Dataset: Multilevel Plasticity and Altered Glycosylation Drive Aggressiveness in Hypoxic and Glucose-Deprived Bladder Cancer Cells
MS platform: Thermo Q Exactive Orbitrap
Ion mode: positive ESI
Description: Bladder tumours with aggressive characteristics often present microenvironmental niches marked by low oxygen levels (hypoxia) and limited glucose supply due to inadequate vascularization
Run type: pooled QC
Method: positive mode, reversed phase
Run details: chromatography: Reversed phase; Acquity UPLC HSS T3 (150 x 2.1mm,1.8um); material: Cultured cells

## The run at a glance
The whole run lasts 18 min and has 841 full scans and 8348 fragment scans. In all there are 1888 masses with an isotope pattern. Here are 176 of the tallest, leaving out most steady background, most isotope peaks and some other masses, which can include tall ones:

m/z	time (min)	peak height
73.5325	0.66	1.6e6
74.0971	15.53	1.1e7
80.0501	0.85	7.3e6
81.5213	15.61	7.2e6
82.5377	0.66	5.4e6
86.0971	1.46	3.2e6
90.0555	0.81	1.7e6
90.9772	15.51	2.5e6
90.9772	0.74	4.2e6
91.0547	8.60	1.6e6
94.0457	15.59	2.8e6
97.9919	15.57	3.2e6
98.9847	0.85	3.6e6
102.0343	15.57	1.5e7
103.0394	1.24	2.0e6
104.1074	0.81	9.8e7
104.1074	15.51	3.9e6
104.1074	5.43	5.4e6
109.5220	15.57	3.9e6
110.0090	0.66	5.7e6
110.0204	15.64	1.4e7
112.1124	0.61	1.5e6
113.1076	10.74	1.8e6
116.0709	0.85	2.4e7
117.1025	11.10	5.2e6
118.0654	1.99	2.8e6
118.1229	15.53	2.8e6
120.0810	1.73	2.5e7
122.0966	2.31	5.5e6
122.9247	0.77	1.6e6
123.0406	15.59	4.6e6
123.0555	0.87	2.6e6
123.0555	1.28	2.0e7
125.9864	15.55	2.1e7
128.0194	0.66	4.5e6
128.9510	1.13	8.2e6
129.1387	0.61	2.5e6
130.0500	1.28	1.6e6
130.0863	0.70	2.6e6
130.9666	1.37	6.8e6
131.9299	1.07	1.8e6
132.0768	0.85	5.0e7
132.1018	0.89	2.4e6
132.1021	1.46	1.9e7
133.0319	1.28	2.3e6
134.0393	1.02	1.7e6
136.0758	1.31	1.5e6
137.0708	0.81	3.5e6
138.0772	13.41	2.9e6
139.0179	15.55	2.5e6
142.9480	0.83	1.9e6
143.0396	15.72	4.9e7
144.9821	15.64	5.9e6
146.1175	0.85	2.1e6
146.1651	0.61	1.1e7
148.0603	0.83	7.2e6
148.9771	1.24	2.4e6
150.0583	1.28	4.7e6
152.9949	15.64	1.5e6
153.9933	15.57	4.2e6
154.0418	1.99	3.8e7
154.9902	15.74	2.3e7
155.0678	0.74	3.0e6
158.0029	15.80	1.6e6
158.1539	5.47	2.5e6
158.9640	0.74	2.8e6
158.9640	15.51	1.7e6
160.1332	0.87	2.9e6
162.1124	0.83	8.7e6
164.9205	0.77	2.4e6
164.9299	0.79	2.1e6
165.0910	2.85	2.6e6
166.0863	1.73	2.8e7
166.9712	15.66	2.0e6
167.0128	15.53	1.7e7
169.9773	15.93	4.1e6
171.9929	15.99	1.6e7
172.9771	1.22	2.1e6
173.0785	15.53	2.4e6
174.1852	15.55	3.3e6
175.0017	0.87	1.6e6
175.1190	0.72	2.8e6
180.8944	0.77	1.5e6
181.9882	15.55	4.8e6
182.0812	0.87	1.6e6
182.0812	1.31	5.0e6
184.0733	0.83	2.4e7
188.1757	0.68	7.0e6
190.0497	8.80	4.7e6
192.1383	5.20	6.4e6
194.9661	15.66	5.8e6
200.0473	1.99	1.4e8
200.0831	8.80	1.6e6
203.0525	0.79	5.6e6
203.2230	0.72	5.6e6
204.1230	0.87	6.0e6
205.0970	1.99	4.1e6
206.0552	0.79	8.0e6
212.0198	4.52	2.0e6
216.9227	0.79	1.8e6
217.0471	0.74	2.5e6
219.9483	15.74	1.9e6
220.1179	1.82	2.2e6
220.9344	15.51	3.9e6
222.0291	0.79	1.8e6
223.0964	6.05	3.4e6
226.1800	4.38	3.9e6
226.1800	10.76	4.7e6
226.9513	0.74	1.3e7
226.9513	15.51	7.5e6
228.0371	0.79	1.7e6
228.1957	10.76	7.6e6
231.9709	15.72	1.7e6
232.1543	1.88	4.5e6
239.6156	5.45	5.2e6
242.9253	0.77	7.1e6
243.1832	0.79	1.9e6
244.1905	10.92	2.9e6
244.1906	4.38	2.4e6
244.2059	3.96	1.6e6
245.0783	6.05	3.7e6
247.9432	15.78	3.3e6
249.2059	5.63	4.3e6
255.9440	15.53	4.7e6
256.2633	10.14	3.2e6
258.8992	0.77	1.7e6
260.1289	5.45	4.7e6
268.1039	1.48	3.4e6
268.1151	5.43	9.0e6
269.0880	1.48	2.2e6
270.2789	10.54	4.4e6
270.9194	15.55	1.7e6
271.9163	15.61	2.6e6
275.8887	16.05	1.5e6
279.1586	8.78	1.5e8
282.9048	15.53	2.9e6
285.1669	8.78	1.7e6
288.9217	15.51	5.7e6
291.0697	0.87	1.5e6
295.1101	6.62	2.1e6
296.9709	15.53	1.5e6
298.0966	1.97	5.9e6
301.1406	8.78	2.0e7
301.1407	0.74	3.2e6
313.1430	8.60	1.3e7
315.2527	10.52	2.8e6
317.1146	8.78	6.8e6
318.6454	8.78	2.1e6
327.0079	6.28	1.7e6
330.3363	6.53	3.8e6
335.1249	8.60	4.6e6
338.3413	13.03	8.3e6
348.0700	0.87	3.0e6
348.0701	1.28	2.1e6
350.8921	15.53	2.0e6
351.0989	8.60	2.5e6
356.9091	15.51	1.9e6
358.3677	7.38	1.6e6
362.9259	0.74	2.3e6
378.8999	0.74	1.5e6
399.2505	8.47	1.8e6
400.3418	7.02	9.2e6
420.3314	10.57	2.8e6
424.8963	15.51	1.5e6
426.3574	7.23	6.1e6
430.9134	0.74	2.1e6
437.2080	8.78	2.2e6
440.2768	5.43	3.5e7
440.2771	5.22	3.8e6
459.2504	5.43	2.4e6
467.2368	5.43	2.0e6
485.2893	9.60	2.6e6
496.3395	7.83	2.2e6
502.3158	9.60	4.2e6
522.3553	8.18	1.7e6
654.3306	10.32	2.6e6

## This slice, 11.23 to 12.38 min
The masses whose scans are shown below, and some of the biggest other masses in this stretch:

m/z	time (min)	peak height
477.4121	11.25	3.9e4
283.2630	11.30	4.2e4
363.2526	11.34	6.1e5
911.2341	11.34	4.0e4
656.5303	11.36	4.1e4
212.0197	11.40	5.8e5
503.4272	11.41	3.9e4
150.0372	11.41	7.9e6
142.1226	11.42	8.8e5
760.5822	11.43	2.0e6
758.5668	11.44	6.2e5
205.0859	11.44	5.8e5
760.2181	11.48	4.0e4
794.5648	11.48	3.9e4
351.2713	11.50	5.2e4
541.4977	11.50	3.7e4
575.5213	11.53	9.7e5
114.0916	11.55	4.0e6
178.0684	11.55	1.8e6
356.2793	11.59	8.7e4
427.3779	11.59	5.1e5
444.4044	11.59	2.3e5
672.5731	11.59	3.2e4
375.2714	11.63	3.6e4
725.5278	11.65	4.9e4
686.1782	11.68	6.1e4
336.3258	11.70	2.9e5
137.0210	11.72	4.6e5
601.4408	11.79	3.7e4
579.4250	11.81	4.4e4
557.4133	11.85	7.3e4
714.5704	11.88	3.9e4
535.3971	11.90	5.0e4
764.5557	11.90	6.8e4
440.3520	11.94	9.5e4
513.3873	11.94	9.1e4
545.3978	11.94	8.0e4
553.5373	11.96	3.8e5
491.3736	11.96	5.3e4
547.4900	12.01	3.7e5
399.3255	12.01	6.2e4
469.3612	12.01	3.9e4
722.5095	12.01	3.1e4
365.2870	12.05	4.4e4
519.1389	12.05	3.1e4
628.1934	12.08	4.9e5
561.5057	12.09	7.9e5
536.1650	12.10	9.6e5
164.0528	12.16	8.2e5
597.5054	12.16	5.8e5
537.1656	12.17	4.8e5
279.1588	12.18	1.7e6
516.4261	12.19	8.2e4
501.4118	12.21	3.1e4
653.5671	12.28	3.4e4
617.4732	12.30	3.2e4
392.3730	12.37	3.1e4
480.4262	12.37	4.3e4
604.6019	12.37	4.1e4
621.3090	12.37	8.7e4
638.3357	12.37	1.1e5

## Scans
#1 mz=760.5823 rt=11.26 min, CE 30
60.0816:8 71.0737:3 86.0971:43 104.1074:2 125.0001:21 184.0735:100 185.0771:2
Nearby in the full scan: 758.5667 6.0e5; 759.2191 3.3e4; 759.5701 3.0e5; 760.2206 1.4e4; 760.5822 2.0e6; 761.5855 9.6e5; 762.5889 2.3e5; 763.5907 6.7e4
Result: Lipid: PC 34:1 (C42H82NO8P, [M+H]+).
Peak assignments: 184.0735 C5H15NO4P+; 125.0001 C2H6O4P+; 86.0971 C5H12N+; 60.0816 C3H10N+

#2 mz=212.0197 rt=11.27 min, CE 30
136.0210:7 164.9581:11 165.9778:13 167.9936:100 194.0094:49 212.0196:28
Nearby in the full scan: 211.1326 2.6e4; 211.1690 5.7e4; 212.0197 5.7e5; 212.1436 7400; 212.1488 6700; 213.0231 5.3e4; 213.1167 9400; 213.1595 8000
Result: Ion C9H10NOS2+, likely [M+H]+ of C9H9NOS2; structure open. Likely class: Benzothiazoles.
Peak assignments: 212.0196 precursor; 194.0094 C9H8NS2+ loss of H2O; 167.9936 C7H6NS2+ loss of C2H4O; 165.9778 C7H4NS2+ loss of C2H6O
Structure candidates for C9H9NOS2 [M+H]+, most likely first: 0.30 2-(1,3-benzothiazol-2-ylsulfanyl)ethanol, OCCSc1nc2ccccc2s1; 0.05 1-(1,3-benzothiazol-2-ylsulfanyl)ethanol, CC(O)Sc1nc2ccccc2s1; 0.65 other

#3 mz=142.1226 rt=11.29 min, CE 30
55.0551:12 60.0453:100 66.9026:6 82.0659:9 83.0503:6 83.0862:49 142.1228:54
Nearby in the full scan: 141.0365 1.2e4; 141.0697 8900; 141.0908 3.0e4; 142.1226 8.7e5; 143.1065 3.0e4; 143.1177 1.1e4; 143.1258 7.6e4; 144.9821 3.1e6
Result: The ion is C8H16NO+.
Peak assignments: 142.1228 precursor; 83.0862 C6H11+ loss of C2H5NO; 83.0503 C5H7O+ loss of C3H9N; 82.0659 C5H8N+ loss of C3H8O; 60.0453 C2H6NO+ loss of C6H10; 55.0551 C4H7+ loss of C4H9NO

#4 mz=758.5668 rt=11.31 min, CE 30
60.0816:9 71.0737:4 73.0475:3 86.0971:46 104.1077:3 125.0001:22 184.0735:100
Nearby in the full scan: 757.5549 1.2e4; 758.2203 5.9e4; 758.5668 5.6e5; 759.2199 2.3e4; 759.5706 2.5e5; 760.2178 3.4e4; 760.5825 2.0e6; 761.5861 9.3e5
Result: Fragments are those of a phosphatidylcholine. Mass fits PC 34:2, C42H80NO8P, as [M+H]+. Only the total of carbons and double bonds is known.
Peak assignments: 184.0735 C5H15NO4P+; 125.0001 C2H6O4P+; 86.0971 C5H12N+; 60.0816 C3H10N+

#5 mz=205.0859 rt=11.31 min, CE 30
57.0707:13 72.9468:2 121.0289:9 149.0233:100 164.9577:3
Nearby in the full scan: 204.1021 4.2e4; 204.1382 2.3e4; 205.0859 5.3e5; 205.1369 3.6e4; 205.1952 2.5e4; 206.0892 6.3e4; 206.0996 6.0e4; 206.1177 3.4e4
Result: The ion is C12H13O3+.
Peak assignments: 149.0233 C8H5O3+ loss of C4H8; 121.0289 C7H5O2+ loss of C5H8O; 57.0707 C4H9+
Structure candidates for C12H14O4 [M+H-H2O]+, most likely first: 0.27 Diethyl phthalate, CCOC(=O)c1ccccc1C(=O)OCC; 0.05 Monobutyl phthalate, CCCCOC(=O)c1ccccc1C(=O)O; 0.68 other

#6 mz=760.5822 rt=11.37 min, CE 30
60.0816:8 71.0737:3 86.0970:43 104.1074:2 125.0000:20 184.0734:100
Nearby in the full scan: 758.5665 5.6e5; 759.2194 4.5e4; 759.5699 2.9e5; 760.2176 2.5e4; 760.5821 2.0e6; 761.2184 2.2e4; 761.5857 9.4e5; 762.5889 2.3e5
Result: phosphatidylcholine; PC 34:1; C42H82NO8P; [M+H]+.
Peak assignments: 184.0734 C5H15NO4P+; 125.0000 C2H6O4P+; 86.0970 C5H12N+; 60.0816 C3H10N+

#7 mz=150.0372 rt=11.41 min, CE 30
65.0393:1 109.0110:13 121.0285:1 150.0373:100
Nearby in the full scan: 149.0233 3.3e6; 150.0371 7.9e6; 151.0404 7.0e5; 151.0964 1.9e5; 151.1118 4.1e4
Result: The ion is C8H8NS+. Likely class: Benzothiazoles.
Peak assignments: 150.0373 precursor; 109.0110 C6H5S+ loss of C2H3N; 65.0393 C5H5+ loss of C3H3NS

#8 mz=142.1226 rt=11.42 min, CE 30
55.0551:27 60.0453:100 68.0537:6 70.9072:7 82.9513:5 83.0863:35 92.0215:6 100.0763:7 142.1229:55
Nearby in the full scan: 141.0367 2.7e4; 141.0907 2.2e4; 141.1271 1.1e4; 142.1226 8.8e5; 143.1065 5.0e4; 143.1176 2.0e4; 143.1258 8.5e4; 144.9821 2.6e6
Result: Ion C8H16NO+, likely [M+H]+ of C8H15NO; structure open.
Peak assignments: 142.1229 precursor; 100.0763 C5H10NO+ loss of C3H6; 83.0863 C6H11+ loss of C2H5NO; 60.0453 C2H6NO+ loss of C6H10; 55.0551 C4H7+ loss of C4H9NO
Structure candidates for C8H15NO [M+H]+, most likely first: 0.47 N-Cyclohexylacetamide, CC(=O)NC1CCCCC1; 0.53 other

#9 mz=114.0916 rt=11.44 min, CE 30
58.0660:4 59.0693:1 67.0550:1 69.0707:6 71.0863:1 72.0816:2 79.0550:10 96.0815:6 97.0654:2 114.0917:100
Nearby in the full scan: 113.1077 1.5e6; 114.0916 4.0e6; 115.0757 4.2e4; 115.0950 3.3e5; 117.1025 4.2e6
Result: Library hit: Caprolactam; C6H11NO; [M+H]+; O=C1CCCCCN1. Alternative with the same formula: Cyclohexanone oxime (ON=C1CCCCC1). Class: Organoheterocyclic compounds / Lactams.
Peak assignments: 114.0917 precursor; 97.0654 C6H9O+ loss of NH3; 96.0815 C6H10N+ loss of H2O; 79.0550 C6H7+ loss of H2O + NH3; 72.0816 C4H10N+ loss of C2H2O; 71.0863 C5H11+ loss of HNCO; 69.0707 C5H9+ loss of CH3NO; 67.0550 C5H7+ loss of CH5NO

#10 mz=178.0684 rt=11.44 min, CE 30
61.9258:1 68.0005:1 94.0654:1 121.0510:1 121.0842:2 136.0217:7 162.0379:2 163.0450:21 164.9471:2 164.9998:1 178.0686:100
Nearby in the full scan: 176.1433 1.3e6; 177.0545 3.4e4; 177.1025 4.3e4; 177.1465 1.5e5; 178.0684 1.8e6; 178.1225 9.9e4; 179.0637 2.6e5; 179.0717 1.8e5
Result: Ion C10H12NS+, likely [M+H]+ of C10H11NS; structure open.
Peak assignments: 178.0686 precursor; 163.0450 C9H9NS+•; 162.0379 C9H8NS+ loss of CH4; 136.0217 C7H6NS+ loss of C3H6; 94.0654 C6H8N+ loss of C4H4S
Structure candidates for C10H11NS [M+H]+, most likely first: 0.07 2-propan-2-yl-1,3-benzothiazole, CC(C)c1nc2ccccc2s1; 0.04 2-propan-2-ylthieno[2,3-b]pyridine, CC(C)c1cc2cccnc2s1; 0.89 other

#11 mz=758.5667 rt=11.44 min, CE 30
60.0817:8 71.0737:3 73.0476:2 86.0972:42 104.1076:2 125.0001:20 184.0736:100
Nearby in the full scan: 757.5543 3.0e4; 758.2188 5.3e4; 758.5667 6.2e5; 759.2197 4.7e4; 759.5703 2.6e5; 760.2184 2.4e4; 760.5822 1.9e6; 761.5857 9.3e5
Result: PC 34:2, C42H80NO8P, [M+H]+; phosphatidylcholine by its class-specific fragments.
Peak assignments: 184.0736 C5H15NO4P+; 125.0001 C2H6O4P+; 86.0972 C5H12N+; 60.0817 C3H10N+

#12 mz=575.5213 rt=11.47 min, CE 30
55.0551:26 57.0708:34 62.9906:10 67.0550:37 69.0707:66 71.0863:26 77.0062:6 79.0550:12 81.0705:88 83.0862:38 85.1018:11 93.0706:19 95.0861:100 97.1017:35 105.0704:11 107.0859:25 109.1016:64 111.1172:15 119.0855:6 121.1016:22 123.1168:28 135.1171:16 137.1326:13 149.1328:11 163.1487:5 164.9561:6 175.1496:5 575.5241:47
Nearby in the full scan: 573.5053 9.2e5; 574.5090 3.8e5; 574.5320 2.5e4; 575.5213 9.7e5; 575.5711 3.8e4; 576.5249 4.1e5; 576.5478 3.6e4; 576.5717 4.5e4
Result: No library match. Ranked ion formulas (unconfirmed): C38H71OS+, score 0.36. Fragments with one fitting formula: 149.1328 C11H17+, 137.1326 C10H17+, 135.1171 C10H15+, 123.1168 C9H15+, 121.1016 C9H13+, 119.0855 C9H11+, 111.1172 C8H15+, 109.1016 C8H13+, 107.0859 C8H11+, 105.0704 C8H9+, 97.1017 C7H13+, 95.0861 C7H11+, 93.0706 C7H9+, 85.1018 C6H13+, 83.0862 C6H11+, 81.0705 C6H9+, 79.0550 C6H7+, 71.0863 C5H11+, 69.0707 C5H9+, 67.0550 C5H7+, 57.0708 C4H9+, 55.0551 C4H7+.

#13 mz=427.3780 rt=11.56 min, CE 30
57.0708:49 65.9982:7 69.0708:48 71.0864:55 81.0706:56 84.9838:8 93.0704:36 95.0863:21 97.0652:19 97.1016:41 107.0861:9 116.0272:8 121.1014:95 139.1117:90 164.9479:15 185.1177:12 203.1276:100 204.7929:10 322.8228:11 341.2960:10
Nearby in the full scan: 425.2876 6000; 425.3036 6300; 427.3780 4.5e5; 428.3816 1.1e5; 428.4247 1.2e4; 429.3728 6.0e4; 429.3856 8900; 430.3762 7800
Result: Ion C26H51O4+, likely [M+H]+ of C26H50O4; structure open. Likely class: Fatty Acyls.
Peak assignments: 203.1276 C10H19O4+; 185.1177 C10H17O3+; 139.1117 C9H15O+; 121.1014 C9H13+; 107.0861 C8H11+; 97.1016 C7H13+; 97.0652 C6H9O+; 95.0863 C7H11+; 93.0704 C7H9+; 81.0706 C6H9+; 71.0864 C5H11+; 69.0708 C5H9+; 57.0708 C4H9+
Structure candidates for C26H50O4 [M+H]+, most likely first: 0.11 bis (2ethylhexyl) sebacate, CCCCC(CC)COC(=O)CCCCCCCCC(=O)OCC(CC)CCCC; 0.08 Dioctyl sebacate, CCCCCCCCOC(=O)CCCCCCCCC(=O)OCCCCCCCC; 0.81 other

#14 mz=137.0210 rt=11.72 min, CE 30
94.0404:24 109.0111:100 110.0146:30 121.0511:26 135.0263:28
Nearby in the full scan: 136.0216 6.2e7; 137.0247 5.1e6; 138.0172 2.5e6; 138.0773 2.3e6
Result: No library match. Formula: undetermined. The spectrum may be mixed.

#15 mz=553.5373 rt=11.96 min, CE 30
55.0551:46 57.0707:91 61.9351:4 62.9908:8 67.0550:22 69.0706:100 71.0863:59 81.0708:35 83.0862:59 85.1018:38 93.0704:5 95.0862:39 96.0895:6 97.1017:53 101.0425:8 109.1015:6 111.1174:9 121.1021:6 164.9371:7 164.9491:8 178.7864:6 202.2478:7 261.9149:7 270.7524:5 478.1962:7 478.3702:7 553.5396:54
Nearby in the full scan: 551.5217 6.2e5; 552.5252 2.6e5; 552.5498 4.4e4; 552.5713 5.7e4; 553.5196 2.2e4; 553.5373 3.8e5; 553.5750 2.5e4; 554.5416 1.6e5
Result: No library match. Formula: undetermined. Fragments with one fitting formula: 121.1021 C9H13+, 111.1174 C8H15+, 109.1015 C8H13+, 97.1017 C7H13+, 95.0862 C7H11+, 93.0704 C7H9+, 85.1018 C6H13+, 83.0862 C6H11+, 81.0708 C6H9+, 71.0863 C5H11+, 69.0706 C5H9+, 67.0550 C5H7+, 57.0707 C4H9+, 55.0551 C4H7+.

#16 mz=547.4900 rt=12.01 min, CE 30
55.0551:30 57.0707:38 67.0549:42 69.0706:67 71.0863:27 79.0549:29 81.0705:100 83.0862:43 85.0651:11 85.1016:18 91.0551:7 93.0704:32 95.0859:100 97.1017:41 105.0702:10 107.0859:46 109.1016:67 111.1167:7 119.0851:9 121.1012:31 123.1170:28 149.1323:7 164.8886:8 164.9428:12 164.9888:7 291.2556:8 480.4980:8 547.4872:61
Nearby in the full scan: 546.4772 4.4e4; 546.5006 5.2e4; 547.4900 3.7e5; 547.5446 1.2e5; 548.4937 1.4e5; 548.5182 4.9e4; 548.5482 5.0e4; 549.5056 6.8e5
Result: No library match. Ranked ion formulas (unconfirmed): C36H67OS+, score 0.46. Fragments with one fitting formula: 149.1323 C11H17+, 123.1170 C9H15+, 121.1012 C9H13+, 111.1167 C8H15+, 109.1016 C8H13+, 107.0859 C8H11+, 105.0702 C8H9+, 97.1017 C7H13+, 95.0859 C7H11+, 93.0704 C7H9+, 91.0551 C7H7+, 85.1016 C6H13+, 85.0651 C5H9O+, 83.0862 C6H11+, 81.0705 C6H9+, 79.0549 C6H7+, 71.0863 C5H11+, 69.0706 C5H9+, 67.0549 C5H7+, 57.0707 C4H9+, 55.0551 C4H7+.

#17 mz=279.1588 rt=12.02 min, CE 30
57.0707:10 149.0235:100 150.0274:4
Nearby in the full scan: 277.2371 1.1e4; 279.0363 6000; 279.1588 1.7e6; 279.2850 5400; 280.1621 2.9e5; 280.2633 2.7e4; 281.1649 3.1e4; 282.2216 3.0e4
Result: [M+H]+ of C16H22O4; a weak lead is Dibutyl phthalate, CCCCOC(=O)c1ccccc1C(=O)OCCCC or something close to it. Likely class: Benzene and substituted derivatives.
Peak assignments: 149.0235 C8H5O3+; 57.0707 C4H9+

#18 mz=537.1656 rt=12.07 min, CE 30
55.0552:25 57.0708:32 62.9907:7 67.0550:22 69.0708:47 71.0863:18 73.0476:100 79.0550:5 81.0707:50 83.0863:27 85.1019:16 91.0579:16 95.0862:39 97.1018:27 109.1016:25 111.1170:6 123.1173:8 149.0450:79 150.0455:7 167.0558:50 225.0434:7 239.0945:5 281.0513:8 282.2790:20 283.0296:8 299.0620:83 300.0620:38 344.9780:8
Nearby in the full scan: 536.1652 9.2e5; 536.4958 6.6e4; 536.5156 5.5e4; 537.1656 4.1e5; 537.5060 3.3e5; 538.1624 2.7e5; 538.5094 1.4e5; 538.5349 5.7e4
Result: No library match. Formula: undetermined. Fragments with one fitting formula: 149.0450 C5H9O5+, 123.1173 C9H15+, 111.1170 C8H15+, 109.1016 C8H13+, 97.1018 C7H13+, 95.0862 C7H11+, 85.1019 C6H13+, 83.0863 C6H11+, 81.0707 C6H9+, 79.0550 C6H7+, 71.0863 C5H11+, 69.0708 C5H9+, 67.0550 C5H7+, 57.0708 C4H9+. The spectrum may be mixed.

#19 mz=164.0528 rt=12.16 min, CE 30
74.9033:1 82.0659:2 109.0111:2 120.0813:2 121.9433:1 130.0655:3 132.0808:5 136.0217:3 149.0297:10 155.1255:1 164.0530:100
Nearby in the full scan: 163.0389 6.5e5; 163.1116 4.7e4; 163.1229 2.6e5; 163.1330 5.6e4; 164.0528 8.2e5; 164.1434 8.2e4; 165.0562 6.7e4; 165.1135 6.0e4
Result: Ion C9H10NS+, likely [M+H]+ of C9H9NS; structure open.
Peak assignments: 164.0530 precursor; 149.0297 C8H7NS+•; 136.0217 C7H6NS+ loss of C2H4; 132.0808 C9H10N+ loss of S; 130.0655 C9H8N+ loss of H2S; 120.0813 C8H10N+ loss of CS; 109.0111 C6H5S+ loss of C3H5N; 82.0659 C5H8N+ loss of C4H2S
Structure candidates for C9H9NS [M+H]+, most likely first: 0.21 2-ethyl-1,3-benzothiazole, CCc1nc2ccccc2s1; 0.79 other

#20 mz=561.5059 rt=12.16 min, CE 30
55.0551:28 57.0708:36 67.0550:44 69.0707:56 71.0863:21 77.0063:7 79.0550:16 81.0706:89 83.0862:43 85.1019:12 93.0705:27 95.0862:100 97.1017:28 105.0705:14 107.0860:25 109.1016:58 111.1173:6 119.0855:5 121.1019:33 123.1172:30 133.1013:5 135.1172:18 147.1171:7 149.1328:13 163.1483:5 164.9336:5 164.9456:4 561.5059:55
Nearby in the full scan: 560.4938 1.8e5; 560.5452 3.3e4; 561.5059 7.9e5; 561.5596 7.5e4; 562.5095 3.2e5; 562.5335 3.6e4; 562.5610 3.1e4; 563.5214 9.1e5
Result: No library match. Ranked ion formulas (unconfirmed): C37H69OS+, score 0.42. Fragments with one fitting formula: 149.1328 C11H17+, 147.1171 C11H15+, 135.1172 C10H15+, 133.1013 C10H13+, 123.1172 C9H15+, 121.1019 C9H13+, 119.0855 C9H11+, 111.1173 C8H15+, 109.1016 C8H13+, 107.0860 C8H11+, 105.0705 C8H9+, 97.1017 C7H13+, 95.0862 C7H11+, 93.0705 C7H9+, 85.1019 C6H13+, 83.0862 C6H11+, 81.0706 C6H9+, 79.0550 C6H7+, 71.0863 C5H11+, 69.0707 C5H9+, 67.0550 C5H7+, 57.0708 C4H9+, 55.0551 C4H7+.

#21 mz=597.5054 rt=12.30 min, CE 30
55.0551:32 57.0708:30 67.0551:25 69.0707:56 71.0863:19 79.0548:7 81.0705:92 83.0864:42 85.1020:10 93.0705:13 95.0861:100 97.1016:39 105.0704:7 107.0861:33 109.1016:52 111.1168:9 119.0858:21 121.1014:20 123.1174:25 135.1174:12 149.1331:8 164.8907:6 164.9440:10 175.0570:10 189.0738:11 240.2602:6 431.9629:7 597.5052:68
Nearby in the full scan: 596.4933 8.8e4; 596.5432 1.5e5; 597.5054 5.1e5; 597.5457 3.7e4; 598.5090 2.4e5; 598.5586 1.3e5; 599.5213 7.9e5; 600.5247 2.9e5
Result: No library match. Formula: undetermined. Fragments with one fitting formula: 149.1331 C11H17+, 135.1174 C10H15+, 123.1174 C9H15+, 121.1014 C9H13+, 119.0858 C9H11+, 111.1168 C8H15+, 109.1016 C8H13+, 107.0861 C8H11+, 105.0704 C8H9+, 97.1016 C7H13+, 95.0861 C7H11+, 93.0705 C7H9+, 85.1020 C6H13+, 83.0864 C6H11+, 81.0705 C6H9+, 79.0548 C6H7+, 71.0863 C5H11+, 69.0707 C5H9+, 67.0551 C5H7+, 57.0708 C4H9+, 55.0551 C4H7+.

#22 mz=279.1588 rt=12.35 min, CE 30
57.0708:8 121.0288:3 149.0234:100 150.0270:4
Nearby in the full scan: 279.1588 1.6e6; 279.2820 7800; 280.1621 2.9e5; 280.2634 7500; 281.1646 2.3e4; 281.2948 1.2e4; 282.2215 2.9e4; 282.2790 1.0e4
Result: [M+H]+ of C16H22O4; a weak lead is Dibutyl phthalate, CCCCOC(=O)c1ccccc1C(=O)OCCCC or something close to it. Likely class: Benzene and substituted derivatives.
Peak assignments: 149.0234 C8H5O3+; 57.0708 C4H9+

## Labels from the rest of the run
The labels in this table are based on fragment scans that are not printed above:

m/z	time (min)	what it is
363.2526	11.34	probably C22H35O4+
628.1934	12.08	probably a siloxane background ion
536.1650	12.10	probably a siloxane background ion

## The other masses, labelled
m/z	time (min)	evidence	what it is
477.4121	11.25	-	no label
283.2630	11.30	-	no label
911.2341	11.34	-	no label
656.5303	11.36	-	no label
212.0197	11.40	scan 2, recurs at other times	probably C9H9NOS2 [M+H]+ (perhaps background, or a peak's tail)
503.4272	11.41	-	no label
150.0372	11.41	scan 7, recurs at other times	C8H8NS+ (perhaps background, or a peak's tail)
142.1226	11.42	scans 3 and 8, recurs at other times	probably C8H15NO [M+H]+ (perhaps background, or a peak's tail)
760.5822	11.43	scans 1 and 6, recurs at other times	PC 34:1, C42H82NO8P [M+H]+ (perhaps background, or a peak's tail)
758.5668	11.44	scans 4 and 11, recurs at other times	PC 34:2, C42H80NO8P [M+H]+ (perhaps background, or a peak's tail)
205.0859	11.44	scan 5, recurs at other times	C12H13O3+ (perhaps background, or a peak's tail)
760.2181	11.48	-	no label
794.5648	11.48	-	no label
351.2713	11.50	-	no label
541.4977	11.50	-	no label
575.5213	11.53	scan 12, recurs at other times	no label (perhaps background, or a peak's tail)
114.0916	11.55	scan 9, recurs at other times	putatively Caprolactam or an isomer, C6H11NO [M+H]+, usually a lab contaminant (perhaps background, or a peak's tail)
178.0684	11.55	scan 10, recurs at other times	probably C10H11NS [M+H]+ (perhaps background, or a peak's tail)
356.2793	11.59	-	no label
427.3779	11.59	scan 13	probably C26H50O4 [M+H]+
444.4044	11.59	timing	probably [M+NH4]+ of the molecule that gives 427.3779 (C26H50O4)
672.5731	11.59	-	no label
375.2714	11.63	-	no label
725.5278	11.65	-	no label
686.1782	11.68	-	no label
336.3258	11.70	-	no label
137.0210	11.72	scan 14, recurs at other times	no label (perhaps background, or a peak's tail)
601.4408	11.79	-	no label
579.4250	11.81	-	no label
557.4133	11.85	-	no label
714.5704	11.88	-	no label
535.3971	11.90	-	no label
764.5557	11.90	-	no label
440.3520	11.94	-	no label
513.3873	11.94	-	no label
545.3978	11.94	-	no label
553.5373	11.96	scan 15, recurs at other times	no label (perhaps background, or a peak's tail)
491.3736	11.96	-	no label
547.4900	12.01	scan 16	no label
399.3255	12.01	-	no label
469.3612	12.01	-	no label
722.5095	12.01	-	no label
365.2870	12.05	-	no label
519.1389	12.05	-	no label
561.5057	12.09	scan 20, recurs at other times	no label (perhaps background, or a peak's tail)
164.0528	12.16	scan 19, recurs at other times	probably C9H9NS [M+H]+ (perhaps background, or a peak's tail)
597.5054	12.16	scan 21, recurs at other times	no label (perhaps background, or a peak's tail)
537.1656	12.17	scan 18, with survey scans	probably an isotope peak of 536.1650
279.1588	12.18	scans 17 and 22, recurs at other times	tentatively Dibutyl phthalate or an isomer, C16H22O4 [M+H]+, usually a lab contaminant (perhaps background, or a peak's tail)
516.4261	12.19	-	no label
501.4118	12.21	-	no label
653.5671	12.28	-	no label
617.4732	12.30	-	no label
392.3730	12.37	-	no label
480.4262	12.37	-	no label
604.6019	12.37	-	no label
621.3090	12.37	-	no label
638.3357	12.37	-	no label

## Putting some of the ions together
- At 11.59 min, 2 masses probably come from one molecule, C26H50O4: 427.3779 [M+H]+ and 444.4044 [M+NH4]+.